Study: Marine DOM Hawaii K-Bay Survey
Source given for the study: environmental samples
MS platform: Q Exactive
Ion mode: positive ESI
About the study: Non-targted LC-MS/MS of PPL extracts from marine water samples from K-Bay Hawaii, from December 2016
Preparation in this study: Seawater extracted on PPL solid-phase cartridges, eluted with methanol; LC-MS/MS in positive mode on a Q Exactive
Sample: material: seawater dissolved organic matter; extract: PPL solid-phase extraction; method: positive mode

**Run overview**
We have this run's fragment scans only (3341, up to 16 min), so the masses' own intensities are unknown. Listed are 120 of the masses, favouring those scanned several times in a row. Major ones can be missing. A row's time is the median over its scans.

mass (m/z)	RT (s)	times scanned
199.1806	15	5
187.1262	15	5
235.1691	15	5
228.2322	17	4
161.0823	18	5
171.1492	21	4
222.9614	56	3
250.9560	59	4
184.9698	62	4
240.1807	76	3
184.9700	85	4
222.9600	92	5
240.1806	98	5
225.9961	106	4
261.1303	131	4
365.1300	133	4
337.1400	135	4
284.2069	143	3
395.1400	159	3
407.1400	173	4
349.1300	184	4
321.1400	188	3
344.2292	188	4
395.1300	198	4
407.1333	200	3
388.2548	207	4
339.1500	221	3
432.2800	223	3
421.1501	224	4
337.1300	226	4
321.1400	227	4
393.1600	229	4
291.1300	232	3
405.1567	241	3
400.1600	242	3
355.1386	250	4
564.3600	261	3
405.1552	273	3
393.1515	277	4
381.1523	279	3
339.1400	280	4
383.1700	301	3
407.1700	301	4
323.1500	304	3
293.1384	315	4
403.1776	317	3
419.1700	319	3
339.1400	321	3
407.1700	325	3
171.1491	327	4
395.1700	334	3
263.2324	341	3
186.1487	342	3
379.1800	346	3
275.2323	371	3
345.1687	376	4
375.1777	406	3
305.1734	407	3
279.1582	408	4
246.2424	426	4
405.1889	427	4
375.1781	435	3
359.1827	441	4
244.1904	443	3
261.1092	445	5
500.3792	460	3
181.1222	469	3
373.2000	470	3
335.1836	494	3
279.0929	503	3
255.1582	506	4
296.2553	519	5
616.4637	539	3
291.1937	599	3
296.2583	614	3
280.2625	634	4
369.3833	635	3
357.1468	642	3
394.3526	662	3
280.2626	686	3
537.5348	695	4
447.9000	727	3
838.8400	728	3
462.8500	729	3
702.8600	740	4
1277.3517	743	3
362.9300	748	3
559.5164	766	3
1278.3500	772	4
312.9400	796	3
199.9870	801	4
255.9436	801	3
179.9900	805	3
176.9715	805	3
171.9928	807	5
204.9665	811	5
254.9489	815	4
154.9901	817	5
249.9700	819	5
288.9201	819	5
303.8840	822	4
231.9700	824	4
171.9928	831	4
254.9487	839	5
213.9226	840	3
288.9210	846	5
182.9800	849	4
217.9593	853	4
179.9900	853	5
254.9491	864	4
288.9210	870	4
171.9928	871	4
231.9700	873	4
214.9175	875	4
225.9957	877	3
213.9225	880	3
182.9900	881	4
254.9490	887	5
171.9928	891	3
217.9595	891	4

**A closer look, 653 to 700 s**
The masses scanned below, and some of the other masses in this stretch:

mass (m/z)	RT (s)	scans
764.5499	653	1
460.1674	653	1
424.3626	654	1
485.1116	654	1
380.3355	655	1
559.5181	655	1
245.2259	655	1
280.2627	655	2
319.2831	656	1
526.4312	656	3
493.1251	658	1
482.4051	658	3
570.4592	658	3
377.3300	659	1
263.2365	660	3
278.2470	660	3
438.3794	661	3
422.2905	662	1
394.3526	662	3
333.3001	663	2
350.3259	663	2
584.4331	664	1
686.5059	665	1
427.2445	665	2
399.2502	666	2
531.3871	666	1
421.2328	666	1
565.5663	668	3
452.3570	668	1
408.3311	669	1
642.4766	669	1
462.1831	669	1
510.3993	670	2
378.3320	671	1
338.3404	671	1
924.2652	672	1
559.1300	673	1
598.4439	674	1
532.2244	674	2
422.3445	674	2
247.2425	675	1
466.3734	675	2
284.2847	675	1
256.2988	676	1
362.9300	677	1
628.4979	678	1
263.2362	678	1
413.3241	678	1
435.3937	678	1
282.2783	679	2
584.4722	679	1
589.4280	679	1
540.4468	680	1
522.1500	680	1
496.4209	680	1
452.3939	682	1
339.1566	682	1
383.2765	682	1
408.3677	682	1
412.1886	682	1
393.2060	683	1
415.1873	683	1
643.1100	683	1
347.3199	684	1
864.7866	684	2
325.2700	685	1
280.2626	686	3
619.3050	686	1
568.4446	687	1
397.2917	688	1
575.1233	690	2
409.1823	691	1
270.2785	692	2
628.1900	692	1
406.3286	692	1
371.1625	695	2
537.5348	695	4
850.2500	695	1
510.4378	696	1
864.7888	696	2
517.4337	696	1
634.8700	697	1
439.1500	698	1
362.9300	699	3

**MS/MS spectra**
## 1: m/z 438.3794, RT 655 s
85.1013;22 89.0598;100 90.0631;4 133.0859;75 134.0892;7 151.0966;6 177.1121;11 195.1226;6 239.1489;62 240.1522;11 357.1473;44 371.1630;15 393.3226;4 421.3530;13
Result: Ion C23H52NO6+, likely [M+NH4]+ of C23H48O6; structure open. (p = 0.97). Class: Organooxygen compounds.
Peak assignments:
  85.1013 C6H13+
  151.0966 C6H15O4+
  195.1226 C8H19O5+
  239.1489 C10H23O6+
  421.3530 C23H49O6+ loss of NH3

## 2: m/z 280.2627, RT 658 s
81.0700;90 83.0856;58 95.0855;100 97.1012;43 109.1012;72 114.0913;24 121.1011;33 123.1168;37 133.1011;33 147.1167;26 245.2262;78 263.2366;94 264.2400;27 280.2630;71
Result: Likely the lipid FA 18:2 amide (C18H33NO, [M+H]+). (p = 0.79).
Peak assignments:
  81.0700 C6H9+
  83.0856 C6H11+
  95.0855 C7H11+
  97.1012 C7H13+
  109.1012 C8H13+
  114.0913 C6H12NO+
  121.1011 C9H13+
  123.1168 C9H15+
  133.1011 C10H13+
  147.1167 C11H15+
  245.2262 C18H29+ loss of H2O + NH3
  263.2366 C18H31O+ loss of NH3
  280.2630 C18H34NO+ precursor

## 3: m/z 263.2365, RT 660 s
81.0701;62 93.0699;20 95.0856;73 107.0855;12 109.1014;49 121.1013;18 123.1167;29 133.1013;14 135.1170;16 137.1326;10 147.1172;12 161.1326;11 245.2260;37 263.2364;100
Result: Elutes with scan 2, and together they fit one molecule, C18H33NO, as [M+H]+ there and [M+H-NH3]+ here. So this ion is probably C18H31O+.
Peak assignments:
  81.0701 C6H9+
  93.0699 C7H9+
  95.0856 C7H11+
  107.0855 C8H11+
  109.1014 C8H13+
  121.1013 C9H13+
  123.1167 C9H15+
  133.1013 C10H13+
  135.1170 C10H15+
  137.1326 C10H17+
  147.1172 C11H15+
  161.1326 C12H17+
  245.2260 C18H29+ loss of H2O
  263.2364 C18H31O+ precursor

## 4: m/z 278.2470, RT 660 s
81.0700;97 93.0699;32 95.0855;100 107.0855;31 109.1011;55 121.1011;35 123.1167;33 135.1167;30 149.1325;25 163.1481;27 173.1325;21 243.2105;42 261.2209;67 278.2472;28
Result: Ion formula C18H32NO+; adduct and structure open. (p = 0.96).
Peak assignments:
  81.0700 C6H9+
  93.0699 C7H9+
  95.0855 C7H11+
  107.0855 C8H11+
  109.1011 C8H13+
  121.1011 C9H13+
  123.1167 C9H15+
  135.1167 C10H15+
  149.1325 C11H17+
  163.1481 C12H19+
  243.2105 C18H27+ loss of H2O + NH3
  261.2209 C18H29O+ loss of NH3
  278.2472 C18H32NO+ precursor

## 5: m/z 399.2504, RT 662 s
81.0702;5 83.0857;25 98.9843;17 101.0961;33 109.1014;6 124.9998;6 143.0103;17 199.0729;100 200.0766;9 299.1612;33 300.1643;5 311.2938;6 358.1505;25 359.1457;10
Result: C18H39O7P, [M+H]+: Tri(butoxyethyl)phosphate or an isomer (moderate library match). O(CCOCCCC)P(=O)(OCCOCCCC)OCCOCCCC. Class: Organic acids and derivatives / Organic phosphoric acids and derivatives.
Peak assignments:
  83.0857 C6H11+
  98.9843 H4O4P+
  101.0961 C6H13O+
  124.9998 C2H6O4P+
  143.0103 C2H8O5P+
  199.0729 C6H16O5P+
  299.1612 C12H28O6P+

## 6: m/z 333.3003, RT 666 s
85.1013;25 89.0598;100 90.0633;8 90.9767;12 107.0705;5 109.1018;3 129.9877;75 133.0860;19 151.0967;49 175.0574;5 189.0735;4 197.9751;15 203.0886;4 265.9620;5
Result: Tentatively 2-[2-(2-tridecoxyethoxy)ethoxy]ethanol, CCCCCCCCCCCCCOCCOCCOCCO or a related isomer (C19H40O4, [M+H]+). (p = 0.65). Class: Organooxygen compounds.
Peak assignments:
  85.1013 C6H13+
  107.0705 C4H11O3+
  151.0967 C6H15O4+

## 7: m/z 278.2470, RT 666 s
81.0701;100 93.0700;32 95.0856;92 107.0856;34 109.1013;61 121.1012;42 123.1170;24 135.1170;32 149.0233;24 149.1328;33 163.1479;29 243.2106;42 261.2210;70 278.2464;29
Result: Ion formula C18H32NO+; adduct and structure open. (p = 0.96).
Peak assignments:
  81.0701 C6H9+
  93.0700 C7H9+
  95.0856 C7H11+
  107.0856 C8H11+
  109.1013 C8H13+
  121.1012 C9H13+
  123.1170 C9H15+
  135.1170 C10H15+
  149.1328 C11H17+
  163.1479 C12H19+
  243.2106 C18H27+ loss of H2O + NH3
  261.2210 C18H29O+ loss of NH3
  278.2464 C18H32NO+ precursor

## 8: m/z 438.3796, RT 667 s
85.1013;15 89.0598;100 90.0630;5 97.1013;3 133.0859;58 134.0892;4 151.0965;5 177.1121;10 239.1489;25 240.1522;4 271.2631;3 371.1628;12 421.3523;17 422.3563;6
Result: Ion C23H52NO6+, likely [M+NH4]+ of C23H48O6; structure open. (p = 0.99). Class: Organooxygen compounds.
Peak assignments:
  85.1013 C6H13+
  151.0965 C6H15O4+
  239.1489 C10H23O6+
  421.3523 C23H49O6+ loss of NH3

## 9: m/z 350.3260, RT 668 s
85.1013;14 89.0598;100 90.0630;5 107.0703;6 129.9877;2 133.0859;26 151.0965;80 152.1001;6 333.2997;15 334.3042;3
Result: Elutes with scan 6, and the two masses fit one molecule, C19H40O4, as [M+H]+ there and [M+NH4]+ here. The ion is then C19H44NO4+.
Peak assignments:
  85.1013 C6H13+
  107.0703 C4H11O3+
  151.0965 C6H15O4+
  333.2997 C19H41O4+ loss of NH3
Chance of each structure for C19H40O4 [M+NH4]+:
  2-[2-(2-tridecoxyethoxy)ethoxy]ethanol, CCCCCCCCCCCCCOCCOCCOCCO, p=50%
  2-[2-(2-tridecan-2-yloxyethoxy)ethoxy]ethanol, CCCCCCCCCCCC(C)OCCOCCOCCO, p=9%
  other, p=41%

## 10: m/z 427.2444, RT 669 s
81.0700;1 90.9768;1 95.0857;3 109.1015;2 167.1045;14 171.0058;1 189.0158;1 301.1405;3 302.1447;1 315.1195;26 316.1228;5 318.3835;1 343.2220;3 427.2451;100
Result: Ion C24H36NaO5+, likely [M+Na]+ of C24H36O5; structure open. (p = 0.94). Class: Benzene and substituted derivatives.
Peak assignments:
  81.0700 C6H9+
  95.0857 C7H11+
  109.1015 C8H13+
  167.1045 C8H16NaO2+
  189.0158 C8H6NaO4+
  301.1405 C16H22NaO4+
  315.1195 C16H20NaO5+
  427.2451 C24H36NaO5+ precursor
Chance of each structure for C24H36O5 [M+Na]+:
  CCCCC(CC)COC(=O)c1ccccc1C(=O)OCC(CC)CCC(C)=O (in silico), p=8%
  2-O-octanoyl 1-O-octyl benzene-1,2-dicarboxylate, CCCCCCCCOC(=O)c1ccccc1C(=O)OC(=O)CCCCCCC, p=5%
  other, p=87%

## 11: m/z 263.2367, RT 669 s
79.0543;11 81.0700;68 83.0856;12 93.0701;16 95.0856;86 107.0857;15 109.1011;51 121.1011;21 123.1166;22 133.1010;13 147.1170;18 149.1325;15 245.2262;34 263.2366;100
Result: Appears at about the same time as scan 2, and the two masses fit one molecule, C18H33NO, as [M+H]+ there and [M+H-NH3]+ here. So this ion is probably C18H31O+.
Peak assignments:
  79.0543 C6H7+
  81.0700 C6H9+
  83.0856 C6H11+
  93.0701 C7H9+
  95.0856 C7H11+
  107.0857 C8H11+
  109.1011 C8H13+
  121.1011 C9H13+
  123.1166 C9H15+
  133.1010 C10H13+
  147.1170 C11H15+
  149.1325 C11H17+
  245.2262 C18H29+ loss of H2O
  263.2366 C18H31O+ precursor

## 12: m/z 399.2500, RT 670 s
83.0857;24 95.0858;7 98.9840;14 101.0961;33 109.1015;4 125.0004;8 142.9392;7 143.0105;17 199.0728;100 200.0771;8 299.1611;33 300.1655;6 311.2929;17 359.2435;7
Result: Tentative: Tri(butoxyethyl)phosphate (C18H39O7P, [M+H]+), CCCCOCCOP(=O)(OCCOCCCC)OCCOCCCC, or a close isomer. (Organic acids and derivatives > Organic phosphoric acids and derivatives).
Peak assignments:
  83.0857 C6H11+
  98.9840 H4O4P+
  101.0961 C6H13O+
  125.0004 C2H6O4P+
  143.0105 C2H8O5P+
  199.0728 C6H16O5P+
  299.1611 C12H28O6P+

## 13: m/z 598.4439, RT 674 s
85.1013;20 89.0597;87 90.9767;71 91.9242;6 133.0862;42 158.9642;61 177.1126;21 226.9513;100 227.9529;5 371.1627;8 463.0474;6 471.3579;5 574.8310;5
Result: Ion formula probably C32H65NNaO5S+. Another ion of the same compound would help confirm this. Some main peaks are unassigned, so the spectrum may be mixed.

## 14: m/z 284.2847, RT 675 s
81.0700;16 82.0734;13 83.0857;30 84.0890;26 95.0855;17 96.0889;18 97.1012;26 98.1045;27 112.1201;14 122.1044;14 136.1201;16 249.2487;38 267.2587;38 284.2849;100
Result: Mass differences fit NH3 to 267.2587, H2O + NH3 to 249.2487. By mass alone: 83.0857 C6H11+, 81.0700 C6H9+.

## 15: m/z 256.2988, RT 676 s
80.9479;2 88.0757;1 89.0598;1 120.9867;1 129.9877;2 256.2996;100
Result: Ion formula probably C17H38N+. This scan alone may not settle the call.

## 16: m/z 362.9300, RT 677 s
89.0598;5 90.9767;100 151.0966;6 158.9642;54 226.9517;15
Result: Reads as salt cluster ion. (p = 0.97)

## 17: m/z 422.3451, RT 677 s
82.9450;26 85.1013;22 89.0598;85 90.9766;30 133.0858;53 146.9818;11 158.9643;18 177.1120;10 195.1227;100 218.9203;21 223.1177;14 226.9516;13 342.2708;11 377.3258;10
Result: Ion C22H48NO6+, likely [M+NH4]+ of C22H44O6; structure open. (p = 0.93).
Peak assignments:
  85.1013 C6H13+
  195.1227 C8H19O5+
  223.1177 C9H19O6+
  377.3258 C21H45O5+ loss of CH3NO

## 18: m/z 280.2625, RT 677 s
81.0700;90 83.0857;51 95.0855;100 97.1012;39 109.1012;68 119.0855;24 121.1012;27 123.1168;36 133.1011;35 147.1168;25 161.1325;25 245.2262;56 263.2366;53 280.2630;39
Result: Likely the lipid FA 18:2 amide (C18H33NO, [M+H]+). (p = 0.78).
Peak assignments:
  81.0700 C6H9+
  83.0857 C6H11+
  95.0855 C7H11+
  97.1012 C7H13+
  109.1012 C8H13+
  119.0855 C9H11+
  121.1012 C9H13+
  123.1168 C9H15+
  133.1011 C10H13+
  147.1168 C11H15+
  245.2262 C18H29+ loss of H2O + NH3
  263.2366 C18H31O+ loss of NH3
  280.2630 C18H34NO+ precursor

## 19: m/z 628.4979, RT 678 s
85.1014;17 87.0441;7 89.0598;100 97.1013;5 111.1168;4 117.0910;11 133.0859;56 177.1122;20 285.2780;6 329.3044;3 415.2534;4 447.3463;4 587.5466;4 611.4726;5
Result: Tentatively CCCCCCCCCCCCCCOCCOCCOCCOCCOCCOCCOCCOCCOCCO or a related isomer (C32H66O10, [M+NH4]+). (p = 0.63). Class: Organooxygen compounds.
Peak assignments:
  85.1014 C6H13+
  87.0441 C4H7O2+
  89.0598 C4H9O2+
  97.1013 C7H13+
  117.0910 C6H13O2+
  133.0859 C6H13O3+
  177.1122 C8H17O4+
  285.2780 C18H37O2+
  415.2534 C18H39O10+
  611.4726 C32H67O10+ loss of NH3

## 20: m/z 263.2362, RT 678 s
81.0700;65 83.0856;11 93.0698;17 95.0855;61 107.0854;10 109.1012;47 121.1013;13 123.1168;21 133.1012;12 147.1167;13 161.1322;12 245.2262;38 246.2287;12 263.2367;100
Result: Ion formula C18H31O+; adduct and structure open. (p = 1.00). Class: Fatty Acyls.
Peak assignments:
  81.0700 C6H9+
  83.0856 C6H11+
  93.0698 C7H9+
  95.0855 C7H11+
  107.0854 C8H11+
  109.1012 C8H13+
  121.1013 C9H13+
  123.1168 C9H15+
  133.1012 C10H13+
  147.1167 C11H15+
  161.1322 C12H17+
  245.2262 C18H29+ loss of H2O
  263.2367 C18H31O+ precursor

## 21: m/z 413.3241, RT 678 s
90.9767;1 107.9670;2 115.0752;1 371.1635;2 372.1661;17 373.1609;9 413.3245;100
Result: Ion formula C22H46NaO5+; adduct and structure open. Another ion of the same compound would help confirm this.

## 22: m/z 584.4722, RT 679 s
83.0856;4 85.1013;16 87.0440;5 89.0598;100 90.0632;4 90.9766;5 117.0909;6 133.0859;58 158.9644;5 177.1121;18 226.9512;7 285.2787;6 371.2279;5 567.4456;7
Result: Tentatively CCCCCCCCCCCCCCOCCOCCOCCOCCOCCOCCOCCOCCO or a related isomer (C30H62O9, [M+NH4]+). (p = 0.65). Class: Organooxygen compounds.
Peak assignments:
  83.0856 C6H11+
  85.1013 C6H13+
  87.0440 C4H7O2+
  89.0598 C4H9O2+
  117.0909 C6H13O2+
  133.0859 C6H13O3+
  177.1121 C8H17O4+
  285.2787 C18H37O2+
  371.2279 C16H35O9+
  567.4456 C30H63O9+ loss of NH3

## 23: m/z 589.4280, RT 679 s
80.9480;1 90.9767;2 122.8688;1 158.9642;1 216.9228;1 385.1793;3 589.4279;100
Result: Comes out with scan 22, and the two masses fit one molecule, C30H62O9, as [M+NH4]+ there and [M+Na]+ here. So this ion is probably C30H62NaO9+.

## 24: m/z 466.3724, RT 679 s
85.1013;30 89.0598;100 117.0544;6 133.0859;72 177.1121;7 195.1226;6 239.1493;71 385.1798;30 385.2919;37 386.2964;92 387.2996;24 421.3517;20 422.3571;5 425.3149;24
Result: Ion C24H52NO7+, likely [M+NH4]+ of C24H48O7; structure open. (p = 0.97).
Peak assignments:
  85.1013 C6H13+
  117.0544 C5H9O3+
  195.1226 C8H19O5+
  239.1493 C10H23O6+
  421.3517 C23H49O6+ loss of CH3NO

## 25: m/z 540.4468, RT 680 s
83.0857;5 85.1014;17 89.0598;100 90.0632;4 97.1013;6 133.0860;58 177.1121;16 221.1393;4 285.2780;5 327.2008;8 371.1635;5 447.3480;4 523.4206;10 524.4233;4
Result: Tentatively CCCCCCCCCCCCCCOCCOCCOCCOCCOCCOCCOCCO or a related isomer (C28H58O8, [M+NH4]+). (p = 0.53). Class: Organooxygen compounds.
Peak assignments:
  83.0857 C6H11+
  85.1014 C6H13+
  97.1013 C7H13+
  285.2780 C18H37O2+
  327.2008 C14H31O8+
  523.4206 C28H59O8+ loss of NH3

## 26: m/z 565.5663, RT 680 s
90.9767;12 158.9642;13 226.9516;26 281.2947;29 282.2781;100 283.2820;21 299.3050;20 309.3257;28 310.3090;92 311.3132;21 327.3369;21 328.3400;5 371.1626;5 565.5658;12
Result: Likely N-[2-(hexadecanoylamino)ethyl]octadecanamide, CCCCCCCCCCCCCCCCCC(=O)NCCNC(=O)CCCCCCCCCCCCCCC or a close isomer (C36H72N2O2, [M+H]+). (p = 0.73). Class: Fatty Acyls.
Peak assignments:
  281.2947 C18H37N2+
  282.2781 C18H36NO+
  299.3050 C18H39N2O+
  309.3257 C20H41N2+
  310.3090 C20H40NO+
  327.3369 C20H43N2O+
  565.5658 C36H73N2O2+ precursor

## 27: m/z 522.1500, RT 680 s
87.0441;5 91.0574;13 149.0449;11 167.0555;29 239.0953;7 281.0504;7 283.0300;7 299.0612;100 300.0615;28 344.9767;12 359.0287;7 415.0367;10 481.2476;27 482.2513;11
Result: Reads as siloxane background ion. (p = 0.95)

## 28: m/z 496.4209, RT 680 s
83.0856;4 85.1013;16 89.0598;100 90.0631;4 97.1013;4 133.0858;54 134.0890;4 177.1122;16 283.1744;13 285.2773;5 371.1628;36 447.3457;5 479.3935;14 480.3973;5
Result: Tentatively 3,6,9,12,15,18-Hexaoxadotriacontan-1-ol, CCCCCCCCCCCCCCOCCOCCOCCOCCOCCOCCO or a related isomer (C26H54O7, [M+NH4]+). (p = 0.58). Class: Organooxygen compounds.
Peak assignments:
  85.1013 C6H13+
  97.1013 C7H13+
  283.1744 C12H27O7+
  479.3935 C26H55O7+ loss of NH3

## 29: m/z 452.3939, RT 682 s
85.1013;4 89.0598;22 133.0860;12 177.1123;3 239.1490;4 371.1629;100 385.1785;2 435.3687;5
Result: Ion formula C24H54NO6+; adduct and structure open. This scan alone may not settle the call. Some main peaks are unassigned, so the spectrum may be mixed.

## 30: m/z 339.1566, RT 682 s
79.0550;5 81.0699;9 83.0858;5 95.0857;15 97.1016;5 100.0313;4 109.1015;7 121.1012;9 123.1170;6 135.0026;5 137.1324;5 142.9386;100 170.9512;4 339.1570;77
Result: Ion formula probably C16H23N2O6+. The call may need more than this one scan.

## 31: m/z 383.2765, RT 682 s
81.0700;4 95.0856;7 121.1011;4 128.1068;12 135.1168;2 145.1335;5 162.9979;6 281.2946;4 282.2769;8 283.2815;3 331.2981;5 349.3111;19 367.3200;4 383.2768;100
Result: By mass alone: 135.1168 C10H15+, 121.1011 C9H13+, 95.0856 C7H11+, 81.0700 C6H9+.

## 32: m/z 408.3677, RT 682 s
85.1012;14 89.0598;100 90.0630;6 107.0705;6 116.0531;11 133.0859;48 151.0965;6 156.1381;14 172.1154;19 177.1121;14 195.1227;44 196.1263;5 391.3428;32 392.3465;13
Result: Tentatively 2-[2-[2-(2-tetradecoxyethoxy)ethoxy]ethoxy]ethanol, CCCCCCCCCCCCCCOCCOCCOCCOCCO or a related isomer (C22H46O5, [M+NH4]+). (p = 0.68). Class: Organooxygen compounds.
Peak assignments:
  85.1012 C6H13+
  107.0705 C4H11O3+
  151.0965 C6H15O4+
  156.1381 C9H18NO+
  195.1227 C8H19O5+
  391.3428 C22H47O5+ loss of NH3

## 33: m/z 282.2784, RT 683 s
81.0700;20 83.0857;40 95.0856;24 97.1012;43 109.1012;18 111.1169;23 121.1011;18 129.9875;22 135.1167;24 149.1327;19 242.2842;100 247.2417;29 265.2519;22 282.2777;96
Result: Ion formula C18H36NO+; adduct and structure open. May be an in-source fragment. (p = 1.00).
Peak assignments:
  81.0700 C6H9+
  83.0857 C6H11+
  95.0856 C7H11+
  97.1012 C7H13+
  109.1012 C8H13+
  111.1169 C8H15+
  121.1011 C9H13+
  135.1167 C10H15+
  149.1327 C11H17+
  247.2417 C18H31+ loss of H2O + NH3
  265.2519 C18H33O+ loss of NH3
  282.2777 C18H36NO+ precursor

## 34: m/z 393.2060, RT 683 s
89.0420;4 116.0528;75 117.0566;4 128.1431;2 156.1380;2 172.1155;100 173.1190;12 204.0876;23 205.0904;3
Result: Ion C18H37N2OS3+, likely [M+H]+ of C18H36N2OS3; structure open. (p = 0.75).
Peak assignments:
  89.0420 C4H9S+
  116.0528 C5H10NS+
  172.1155 C9H18NS+
  204.0876 C9H18NS2+
Chance of each structure for C18H36N2OS3 [M+H]+:
  CCCCN(CCCC)C(=O)SSC(=S)N(CCCC)CCCC (in silico), p=10%
  CCCCN(CCCC)C(=S)S(=O)C(=S)N(CCCC)CCCC (in silico), p=5%
  other, p=85%

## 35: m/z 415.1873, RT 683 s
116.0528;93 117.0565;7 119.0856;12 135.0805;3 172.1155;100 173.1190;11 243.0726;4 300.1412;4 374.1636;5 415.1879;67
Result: Elutes with scan 34, and the two masses fit one molecule, C18H36N2OS3, as [M+H]+ there and [M+Na]+ here. So this ion is probably C18H36N2NaOS3+.
Peak assignments:
  116.0528 C5H10NS+
  119.0856 C9H11+
  172.1155 C9H18NS+
  415.1879 C18H36N2NaOS3+ precursor

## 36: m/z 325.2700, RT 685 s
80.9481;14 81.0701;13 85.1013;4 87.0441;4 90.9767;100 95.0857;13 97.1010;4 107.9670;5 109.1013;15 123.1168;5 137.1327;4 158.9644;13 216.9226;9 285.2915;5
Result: By mass alone: 109.1013 C8H13+, 95.0857 C7H11+, 81.0701 C6H9+.

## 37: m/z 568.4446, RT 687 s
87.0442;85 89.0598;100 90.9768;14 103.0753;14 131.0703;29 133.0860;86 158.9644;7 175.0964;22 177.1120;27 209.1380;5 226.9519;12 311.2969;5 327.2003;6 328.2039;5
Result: By mass alone: 89.0598 C4H9O2+, 87.0442 C4H7O2+. Often a marker: 89.0598 (polyethylene glycol unit); isomers are possible. Ranked ion formulas (unconfirmed): C29H62NO9+, score 0.16.

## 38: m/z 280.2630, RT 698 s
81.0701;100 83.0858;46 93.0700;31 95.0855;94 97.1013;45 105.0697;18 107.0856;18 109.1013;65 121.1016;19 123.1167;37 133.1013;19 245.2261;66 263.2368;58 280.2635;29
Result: Ion formula C18H34NO+; adduct and structure open. (p = 0.99).
Peak assignments:
  81.0701 C6H9+
  83.0858 C6H11+
  93.0700 C7H9+
  95.0855 C7H11+
  97.1013 C7H13+
  105.0697 C8H9+
  107.0856 C8H11+
  109.1013 C8H13+
  121.1016 C9H13+
  123.1167 C9H15+
  133.1013 C10H13+
  245.2261 C18H29+ loss of H2O + NH3
  263.2368 C18H31O+ loss of NH3
  280.2635 C18H34NO+ precursor

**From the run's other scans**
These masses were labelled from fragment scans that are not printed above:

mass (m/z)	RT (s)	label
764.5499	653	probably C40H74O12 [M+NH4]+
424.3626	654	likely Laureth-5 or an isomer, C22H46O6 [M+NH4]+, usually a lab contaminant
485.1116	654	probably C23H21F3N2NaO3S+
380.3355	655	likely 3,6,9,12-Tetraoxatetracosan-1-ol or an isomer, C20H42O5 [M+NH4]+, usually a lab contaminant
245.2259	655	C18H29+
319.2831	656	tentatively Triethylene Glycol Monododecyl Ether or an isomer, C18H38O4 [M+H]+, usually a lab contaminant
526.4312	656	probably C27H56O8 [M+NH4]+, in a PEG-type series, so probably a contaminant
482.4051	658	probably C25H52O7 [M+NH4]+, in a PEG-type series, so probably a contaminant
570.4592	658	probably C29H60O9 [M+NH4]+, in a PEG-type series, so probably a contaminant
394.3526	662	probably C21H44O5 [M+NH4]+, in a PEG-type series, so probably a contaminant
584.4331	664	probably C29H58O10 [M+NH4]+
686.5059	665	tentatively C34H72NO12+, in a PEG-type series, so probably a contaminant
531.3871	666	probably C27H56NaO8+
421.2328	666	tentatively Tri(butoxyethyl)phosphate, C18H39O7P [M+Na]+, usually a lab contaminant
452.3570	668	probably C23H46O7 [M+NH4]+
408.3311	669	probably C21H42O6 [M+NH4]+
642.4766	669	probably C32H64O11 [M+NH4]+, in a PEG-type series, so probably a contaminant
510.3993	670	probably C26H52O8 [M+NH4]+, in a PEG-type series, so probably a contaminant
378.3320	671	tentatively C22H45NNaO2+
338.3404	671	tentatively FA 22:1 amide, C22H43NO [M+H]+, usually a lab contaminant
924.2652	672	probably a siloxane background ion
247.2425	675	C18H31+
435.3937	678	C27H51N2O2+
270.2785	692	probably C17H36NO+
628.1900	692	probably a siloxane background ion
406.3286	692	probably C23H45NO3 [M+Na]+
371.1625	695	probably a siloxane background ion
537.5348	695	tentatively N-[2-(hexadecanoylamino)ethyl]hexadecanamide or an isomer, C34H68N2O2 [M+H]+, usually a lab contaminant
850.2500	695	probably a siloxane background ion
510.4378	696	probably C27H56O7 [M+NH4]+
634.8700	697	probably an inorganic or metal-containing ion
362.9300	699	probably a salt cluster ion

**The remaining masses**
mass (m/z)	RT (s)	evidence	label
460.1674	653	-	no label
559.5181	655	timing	probably [2M+H]+ of the molecule that gives 280.2627 (likely FA 18:2 amide)
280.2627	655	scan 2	likely FA 18:2 amide, C18H33NO [M+H]+
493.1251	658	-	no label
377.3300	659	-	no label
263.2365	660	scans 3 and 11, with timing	probably [M+H-NH3]+ of the molecule that gives 280.2627 (likely FA 18:2 amide)
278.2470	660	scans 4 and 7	C18H32NO+
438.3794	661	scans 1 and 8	probably C23H48O6 [M+NH4]+, in a PEG-type series, so probably a contaminant
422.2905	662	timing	probably [M+NH4]+ of the molecule that gives 427.2445 (C24H36O5)
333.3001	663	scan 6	tentatively 2-[2-(2-tridecoxyethoxy)ethoxy]ethanol or an isomer, C19H40O4 [M+H]+, usually a lab contaminant
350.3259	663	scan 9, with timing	probably [M+NH4]+ of the molecule that gives 333.3001 (tentatively 2-[2-(2-tridecoxyethoxy)ethoxy]ethanol or an isomer), usually a lab contaminant
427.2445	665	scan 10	probably C24H36O5 [M+Na]+
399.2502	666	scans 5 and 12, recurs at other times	tentatively Tri(butoxyethyl)phosphate or an isomer, C18H39O7P [M+H]+, usually a lab contaminant (perhaps background, or a peak's tail)
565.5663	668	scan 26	likely N-[2-(hexadecanoylamino)ethyl]octadecanamide or an isomer, C36H72N2O2 [M+H]+, usually a lab contaminant
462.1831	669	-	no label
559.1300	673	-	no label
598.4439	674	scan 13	tentatively C32H65NNaO5S+ (the spectrum may be mixed)
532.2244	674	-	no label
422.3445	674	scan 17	probably C22H44O6 [M+NH4]+, in a PEG-type series, so probably a contaminant
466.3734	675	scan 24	probably C24H48O7 [M+NH4]+, in a PEG-type series, so probably a contaminant
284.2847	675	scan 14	no label
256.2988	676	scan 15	tentatively C17H38N+
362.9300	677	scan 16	probably a salt cluster ion
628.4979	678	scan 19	tentatively CCCCCCCCCCCCCCOCCOCCOCCOCCOCCOCCOCCOCCOCCO or an isomer, C32H66O10 [M+NH4]+, usually a lab contaminant
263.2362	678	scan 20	C18H31O+
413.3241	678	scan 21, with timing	probably [M+Na]+ of the molecule that gives 408.3677 (C22H46O5), usually a lab contaminant
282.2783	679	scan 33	C18H36NO+
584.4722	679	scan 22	tentatively CCCCCCCCCCCCCCOCCOCCOCCOCCOCCOCCOCCOCCO or an isomer, C30H62O9 [M+NH4]+, usually a lab contaminant
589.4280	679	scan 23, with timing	probably [M+Na]+ of the molecule that gives 584.4722 (tentatively CCCCCCCCCCCCCCOCCOCCOCCOCCOCCOCCOCCOCCO or an isomer), usually a lab contaminant
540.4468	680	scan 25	tentatively CCCCCCCCCCCCCCOCCOCCOCCOCCOCCOCCOCCO or an isomer, C28H58O8 [M+NH4]+, usually a lab contaminant
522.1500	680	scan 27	probably a siloxane background ion
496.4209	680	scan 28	tentatively 3,6,9,12,15,18-Hexaoxadotriacontan-1-ol or an isomer, C26H54O7 [M+NH4]+, usually a lab contaminant
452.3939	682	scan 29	probably C24H54NO6+ (the spectrum may be mixed), in a PEG-type series, so probably a contaminant
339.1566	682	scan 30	tentatively C16H23N2O6+
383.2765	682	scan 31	no label
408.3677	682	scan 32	tentatively 2-[2-[2-(2-tetradecoxyethoxy)ethoxy]ethoxy]ethanol or an isomer, C22H46O5 [M+NH4]+, usually a lab contaminant
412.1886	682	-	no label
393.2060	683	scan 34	probably C18H36N2OS3 [M+H]+
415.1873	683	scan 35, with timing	probably [M+Na]+ of the molecule that gives 393.2060 (C18H36N2OS3)
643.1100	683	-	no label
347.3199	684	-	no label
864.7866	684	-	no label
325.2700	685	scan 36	no label
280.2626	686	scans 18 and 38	likely FA 18:2 amide, C18H33NO [M+H]+
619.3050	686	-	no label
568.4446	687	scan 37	no label
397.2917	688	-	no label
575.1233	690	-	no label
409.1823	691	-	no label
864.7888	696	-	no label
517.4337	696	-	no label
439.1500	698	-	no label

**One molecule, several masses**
- At 655 s, 3 masses probably come from one molecule, likely FA 18:2 amide (C18H33NO): 280.2627 [M+H]+, 559.5181 [2M+H]+ and 263.2365 [M+H-NH3]+.
- At 663 s, 2 masses probably come from one molecule, tentatively 2-[2-(2-tridecoxyethoxy)ethoxy]ethanol or an isomer (C19H40O4), usually a lab contaminant: 333.3001 [M+H]+ and 350.3259 [M+NH4]+.
- At 665 s, 2 masses probably come from one molecule, C24H36O5: 427.2445 [M+Na]+ and 422.2905 [M+NH4]+.
- At 679 s, 2 masses probably come from one molecule, tentatively CCCCCCCCCCCCCCOCCOCCOCCOCCOCCOCCOCCOCCO or an isomer (C30H62O9), usually a lab contaminant: 584.4722 [M+NH4]+ and 589.4280 [M+Na]+.
- At 682 s, 2 masses probably come from one molecule, tentatively 2-[2-[2-(2-tetradecoxyethoxy)ethoxy]ethoxy]ethanol or an isomer (C22H46O5), usually a lab contaminant: 408.3677 [M+NH4]+ and 413.3241 [M+Na]+.
- At 683 s, 2 masses probably come from one molecule, C18H36N2OS3: 393.2060 [M+H]+ and 415.1873 [M+Na]+.